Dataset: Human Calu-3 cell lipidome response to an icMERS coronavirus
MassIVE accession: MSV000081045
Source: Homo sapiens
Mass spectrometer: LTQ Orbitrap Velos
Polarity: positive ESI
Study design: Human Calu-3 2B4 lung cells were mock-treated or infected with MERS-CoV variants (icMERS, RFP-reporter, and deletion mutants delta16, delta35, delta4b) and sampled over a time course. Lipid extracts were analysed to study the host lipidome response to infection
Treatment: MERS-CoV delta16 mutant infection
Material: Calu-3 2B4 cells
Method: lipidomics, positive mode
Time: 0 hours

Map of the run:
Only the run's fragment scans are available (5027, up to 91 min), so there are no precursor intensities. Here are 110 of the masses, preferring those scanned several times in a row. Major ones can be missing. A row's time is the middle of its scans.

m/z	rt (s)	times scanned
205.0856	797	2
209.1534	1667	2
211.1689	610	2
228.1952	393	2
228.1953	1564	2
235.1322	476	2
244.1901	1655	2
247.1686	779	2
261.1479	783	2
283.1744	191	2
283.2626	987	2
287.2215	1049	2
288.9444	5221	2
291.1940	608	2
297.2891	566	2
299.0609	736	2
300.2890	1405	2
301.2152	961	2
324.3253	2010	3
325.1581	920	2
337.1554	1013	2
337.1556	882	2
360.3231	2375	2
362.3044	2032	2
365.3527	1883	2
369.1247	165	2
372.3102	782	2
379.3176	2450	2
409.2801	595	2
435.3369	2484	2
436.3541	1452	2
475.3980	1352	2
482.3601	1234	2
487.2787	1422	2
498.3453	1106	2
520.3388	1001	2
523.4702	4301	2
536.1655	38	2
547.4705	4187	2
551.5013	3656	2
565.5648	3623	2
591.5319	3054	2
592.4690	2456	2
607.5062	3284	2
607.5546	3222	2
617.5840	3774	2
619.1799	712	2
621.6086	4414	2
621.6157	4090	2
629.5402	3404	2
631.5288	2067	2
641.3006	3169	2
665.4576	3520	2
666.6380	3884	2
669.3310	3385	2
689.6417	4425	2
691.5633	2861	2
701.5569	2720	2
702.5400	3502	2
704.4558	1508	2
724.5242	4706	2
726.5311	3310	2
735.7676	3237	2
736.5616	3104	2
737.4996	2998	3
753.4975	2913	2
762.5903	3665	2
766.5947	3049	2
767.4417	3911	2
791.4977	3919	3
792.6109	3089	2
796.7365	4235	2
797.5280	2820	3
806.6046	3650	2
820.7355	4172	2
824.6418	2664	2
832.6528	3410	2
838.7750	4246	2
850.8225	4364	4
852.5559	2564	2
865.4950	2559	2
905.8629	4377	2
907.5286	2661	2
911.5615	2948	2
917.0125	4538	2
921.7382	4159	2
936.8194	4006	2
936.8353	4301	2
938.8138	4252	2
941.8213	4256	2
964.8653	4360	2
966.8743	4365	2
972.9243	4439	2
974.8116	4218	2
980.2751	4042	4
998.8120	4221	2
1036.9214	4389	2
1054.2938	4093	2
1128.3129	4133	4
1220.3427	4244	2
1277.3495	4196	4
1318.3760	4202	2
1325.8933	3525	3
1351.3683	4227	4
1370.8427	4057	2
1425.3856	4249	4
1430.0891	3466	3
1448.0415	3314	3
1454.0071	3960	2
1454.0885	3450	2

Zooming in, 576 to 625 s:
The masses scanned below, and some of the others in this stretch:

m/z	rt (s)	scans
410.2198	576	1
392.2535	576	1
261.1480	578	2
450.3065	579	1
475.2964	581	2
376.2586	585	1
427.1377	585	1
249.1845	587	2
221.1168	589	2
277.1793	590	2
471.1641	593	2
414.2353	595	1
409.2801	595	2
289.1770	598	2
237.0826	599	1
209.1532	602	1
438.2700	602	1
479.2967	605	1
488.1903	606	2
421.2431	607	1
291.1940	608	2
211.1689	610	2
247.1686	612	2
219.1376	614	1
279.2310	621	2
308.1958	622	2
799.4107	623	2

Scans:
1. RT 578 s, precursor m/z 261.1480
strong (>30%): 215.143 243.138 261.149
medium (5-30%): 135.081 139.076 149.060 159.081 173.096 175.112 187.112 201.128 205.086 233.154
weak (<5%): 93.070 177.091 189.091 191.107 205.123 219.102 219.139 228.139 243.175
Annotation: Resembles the [M+H-H2O]+ spectrum of parthenolide (C=C1C(=O)OC2C1CCC(C)=CCCC1(C)OC21, m/z 231.1380); the precursor differs by +CH2O. Ion formula C16H21O3+. Treat the relationship as a lead only.
Annotated peaks:
- m/z 261.149 C16H21O3+ (precursor)
- m/z 243.138 C16H19O2+ loss of H2O
- m/z 233.154 C15H21O2+ loss of CO
- m/z 219.139 C14H19O2+ loss of C2H2O
- m/z 219.102 C13H15O3+ loss of C3H6
- m/z 215.143 C15H19O+ loss of CH2O2
- m/z 205.123 C13H17O2+ loss of C3H4O
- m/z 205.086 C12H13O3+ loss of C4H8
- m/z 201.128 C14H17O+ loss of C2H4O2
- m/z 191.107 C12H15O2+ loss of C4H6O
- m/z 189.091 C12H13O2+ loss of C4H8O
- m/z 187.112 C13H15O+ loss of C3H6O2
- m/z 177.091 C11H13O2+ loss of C5H8O
- m/z 175.112 C12H15O+ loss of C4H6O2
- m/z 173.096 C12H13O+ loss of C4H8O2
- m/z 159.081 C11H11O+
- m/z 149.060 C9H9O2+
- m/z 135.081 C9H11O+
- m/z 93.070 C7H9+

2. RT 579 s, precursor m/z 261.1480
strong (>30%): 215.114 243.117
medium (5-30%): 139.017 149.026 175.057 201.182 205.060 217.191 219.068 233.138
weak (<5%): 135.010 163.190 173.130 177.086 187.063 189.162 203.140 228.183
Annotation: The ion is C16H21O3+. A better scan would help confirm this. Some main peaks are unassigned, so the spectrum may be mixed.

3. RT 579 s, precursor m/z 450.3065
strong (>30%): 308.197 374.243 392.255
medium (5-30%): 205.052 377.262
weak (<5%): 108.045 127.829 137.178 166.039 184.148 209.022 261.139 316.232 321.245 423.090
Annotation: Unassigned.

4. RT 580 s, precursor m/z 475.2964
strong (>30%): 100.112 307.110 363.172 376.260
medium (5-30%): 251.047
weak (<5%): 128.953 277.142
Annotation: Tentative composition C28H44O4P+. The call may need more than this one scan.

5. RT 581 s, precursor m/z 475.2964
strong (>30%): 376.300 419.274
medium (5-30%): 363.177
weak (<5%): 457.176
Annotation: Tentative formulas, best first: C27H43N2O3S+, score 0.09.

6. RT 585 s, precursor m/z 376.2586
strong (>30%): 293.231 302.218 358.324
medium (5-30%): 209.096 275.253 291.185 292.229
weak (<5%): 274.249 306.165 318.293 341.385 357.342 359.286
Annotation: Tentative composition C21H34N3O3+. Another ion of the same compound would help confirm this.

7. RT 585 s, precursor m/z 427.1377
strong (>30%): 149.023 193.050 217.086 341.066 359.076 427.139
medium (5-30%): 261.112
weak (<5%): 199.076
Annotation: Tentative composition C23H23O8+.
Annotated peaks:
- m/z 427.139 C23H23O8+ (precursor)
- m/z 359.076 C18H15O8+ loss of C5H8
- m/z 341.066 C18H13O7+ loss of C5H10O
- m/z 261.112 C15H17O4+
- m/z 217.086 C13H13O3+
- m/z 199.076 C13H11O2+
- m/z 193.050 C10H9O4+
- m/z 149.023 C8H5O3+

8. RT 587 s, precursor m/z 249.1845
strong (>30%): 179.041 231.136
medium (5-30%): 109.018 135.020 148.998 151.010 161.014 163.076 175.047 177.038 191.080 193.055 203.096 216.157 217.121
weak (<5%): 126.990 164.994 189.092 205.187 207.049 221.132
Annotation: The ion is C16H25O2+. A better scan would help confirm this. Some main peaks are unassigned, so the spectrum may be mixed.

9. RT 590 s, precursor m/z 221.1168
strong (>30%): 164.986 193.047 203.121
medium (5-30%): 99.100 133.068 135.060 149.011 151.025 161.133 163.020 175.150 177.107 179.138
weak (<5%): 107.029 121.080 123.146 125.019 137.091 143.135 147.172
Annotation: The ion is C13H17O3+. A better scan would help confirm this. Some main peaks are unassigned, so the spectrum may be mixed.

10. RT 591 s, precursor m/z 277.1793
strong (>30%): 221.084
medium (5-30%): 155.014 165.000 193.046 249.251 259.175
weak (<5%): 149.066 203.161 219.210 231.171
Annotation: The ion is C17H25O3+. A better scan would help confirm this. Some main peaks are unassigned, so the spectrum may be mixed.

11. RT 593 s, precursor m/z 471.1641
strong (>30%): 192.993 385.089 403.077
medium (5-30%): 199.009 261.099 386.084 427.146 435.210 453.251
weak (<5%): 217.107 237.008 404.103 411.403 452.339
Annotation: Tentative composition C25H27O9+. Another ion of the same compound would help confirm this.

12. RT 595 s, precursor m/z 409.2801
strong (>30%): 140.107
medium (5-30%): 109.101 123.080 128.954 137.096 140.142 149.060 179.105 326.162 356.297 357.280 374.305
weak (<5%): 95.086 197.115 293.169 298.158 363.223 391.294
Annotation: Tentative composition C21H37N4O4+. Another ion of the same compound would help confirm this.
Annotated peaks:
- m/z 149.060 C9H9O2+
- m/z 140.107 C8H14NO+
- m/z 137.096 C9H13O+
- m/z 123.080 C8H11O+
- m/z 109.101 C8H13+
- m/z 95.086 C7H11+

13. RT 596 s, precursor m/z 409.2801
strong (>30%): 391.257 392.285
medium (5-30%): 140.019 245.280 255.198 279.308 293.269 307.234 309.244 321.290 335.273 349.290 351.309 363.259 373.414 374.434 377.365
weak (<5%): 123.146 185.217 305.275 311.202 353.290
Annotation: Tentative composition C21H37N4O4+. Another ion of the same compound would help confirm this. Some main peaks are unassigned, so the spectrum may be mixed.

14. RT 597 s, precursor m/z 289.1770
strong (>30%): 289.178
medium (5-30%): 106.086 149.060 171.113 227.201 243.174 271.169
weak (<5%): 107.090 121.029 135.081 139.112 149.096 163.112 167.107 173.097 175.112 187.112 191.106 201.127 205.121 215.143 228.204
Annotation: Fragments with one fitting formula: 171.113 C8H15N2O2+, 163.112 C11H15O+, 149.096 C10H13O+, 139.112 C9H15O+, 135.081 C9H11O+, 106.086 C4H12NO2+.

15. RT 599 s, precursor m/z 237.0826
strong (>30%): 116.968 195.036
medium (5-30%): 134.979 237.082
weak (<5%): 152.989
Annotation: Likely inorganic or metal-containing ion.

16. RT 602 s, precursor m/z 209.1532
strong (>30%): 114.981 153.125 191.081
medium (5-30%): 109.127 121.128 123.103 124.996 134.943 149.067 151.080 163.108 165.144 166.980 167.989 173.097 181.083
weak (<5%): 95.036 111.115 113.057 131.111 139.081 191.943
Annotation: Tentative composition C13H21O2+. A better scan would help confirm this. Some main peaks are unassigned, so the spectrum may be mixed.

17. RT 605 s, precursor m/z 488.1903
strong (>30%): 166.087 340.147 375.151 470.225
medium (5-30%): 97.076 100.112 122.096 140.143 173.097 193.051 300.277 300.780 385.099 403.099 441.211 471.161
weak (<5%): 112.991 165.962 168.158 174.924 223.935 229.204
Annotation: Fragments with one fitting formula: 140.143 C9H18N+, 122.096 C8H12N+, 100.112 C6H14N+, 97.076 C5H9N2+.

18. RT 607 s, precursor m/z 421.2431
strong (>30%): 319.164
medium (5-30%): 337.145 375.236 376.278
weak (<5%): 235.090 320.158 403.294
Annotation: Tentative composition C21H33N4O5+.
Annotated peaks:
- m/z 319.164 C17H23N2O4+
Chance of each structure for C21H29N3O5 [M+NH4]+:
- CC(C)NC(=O)NCC1OC(Cc2cc(COc3ccccc3)on2)CCC1O: 13%
- something else: 87%

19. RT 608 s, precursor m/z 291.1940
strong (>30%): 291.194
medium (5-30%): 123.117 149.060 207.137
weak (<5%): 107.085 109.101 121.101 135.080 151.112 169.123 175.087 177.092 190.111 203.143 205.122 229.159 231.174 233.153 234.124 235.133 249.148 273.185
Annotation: Precursor loses H2O to 273.185, C4H8 to 235.133, C2H4O2 to 231.174. Fragments with one fitting formula: 169.123 C10H17O2+, 151.112 C10H15O+, 135.080 C9H11O+, 123.117 C9H15+, 121.101 C9H13+, 109.101 C8H13+, 107.085 C8H11+.

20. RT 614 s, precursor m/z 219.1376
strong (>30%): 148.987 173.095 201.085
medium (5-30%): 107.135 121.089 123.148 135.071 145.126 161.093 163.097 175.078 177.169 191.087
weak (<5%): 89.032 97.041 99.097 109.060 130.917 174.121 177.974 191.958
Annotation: The ion is C14H19O2+. A better scan would help confirm this. Some main peaks are unassigned, so the spectrum may be mixed.

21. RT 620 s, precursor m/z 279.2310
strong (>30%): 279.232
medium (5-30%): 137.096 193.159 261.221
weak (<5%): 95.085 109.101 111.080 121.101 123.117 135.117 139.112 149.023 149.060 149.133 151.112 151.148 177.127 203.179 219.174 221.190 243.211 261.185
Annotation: The ion is C18H31O2+.
Annotated peaks:
- m/z 279.232 C18H31O2+ (precursor)
- m/z 261.221 C18H29O+ loss of H2O
- m/z 243.211 C18H27+ loss of 2 H2O
- m/z 221.190 C15H25O+ loss of C3H6O
- m/z 219.174 C15H23O+ loss of C3H8O
- m/z 203.179 C15H23+ loss of C3H8O2
- m/z 193.159 C13H21O+ loss of C5H10O
- m/z 177.127 C12H17O+
- m/z 151.148 C11H19+
- m/z 151.112 C10H15O+
- m/z 149.133 C11H17+
- m/z 139.112 C9H15O+
- m/z 137.096 C9H13O+
- m/z 135.117 C10H15+
- m/z 123.117 C9H15+
- m/z 121.101 C9H13+
- m/z 111.080 C7H11O+
- m/z 109.101 C8H13+
- m/z 95.085 C7H11+

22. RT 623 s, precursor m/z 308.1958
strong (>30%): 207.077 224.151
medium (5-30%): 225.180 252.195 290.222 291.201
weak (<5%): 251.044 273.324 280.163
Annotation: C16H26N3O3+; most likely C16H25N3O3 as [M+H]+. No structure assigned. A better scan would help confirm this.
Annotated peaks:
- m/z 224.151 C12H20N2O2+•
- m/z 207.077 C10H11N2O3+

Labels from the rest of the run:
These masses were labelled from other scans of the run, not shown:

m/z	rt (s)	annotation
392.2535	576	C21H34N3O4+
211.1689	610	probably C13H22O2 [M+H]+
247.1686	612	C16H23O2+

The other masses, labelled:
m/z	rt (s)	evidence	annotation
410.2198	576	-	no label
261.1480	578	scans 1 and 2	C16H21O3+
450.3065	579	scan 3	no label
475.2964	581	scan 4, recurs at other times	tentatively C28H44O4P+ (perhaps background, or a peak's tail)
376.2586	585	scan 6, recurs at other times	tentatively C21H34N3O3+ (perhaps background, or a peak's tail)
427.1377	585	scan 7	tentatively C23H23O8+
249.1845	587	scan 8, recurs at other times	probably C16H25O2+ (the spectrum may be mixed) (perhaps background, or a peak's tail)
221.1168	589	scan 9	probably C13H17O3+ (the spectrum may be mixed)
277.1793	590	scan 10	probably C17H25O3+ (the spectrum may be mixed)
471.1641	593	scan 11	tentatively C25H27O9+
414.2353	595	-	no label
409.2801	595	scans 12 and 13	tentatively C21H37N4O4+
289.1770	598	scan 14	no label
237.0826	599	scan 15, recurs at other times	probably an inorganic or metal-containing ion (perhaps background, or a peak's tail)
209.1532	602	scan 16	tentatively C13H21O2+ (the spectrum may be mixed)
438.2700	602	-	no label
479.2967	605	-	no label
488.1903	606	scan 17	no label
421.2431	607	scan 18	tentatively C21H33N4O5+
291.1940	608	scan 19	no label
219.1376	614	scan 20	probably C14H19O2+ (the spectrum may be mixed)
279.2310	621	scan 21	C18H31O2+
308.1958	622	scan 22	probably C16H25N3O3 [M+H]+
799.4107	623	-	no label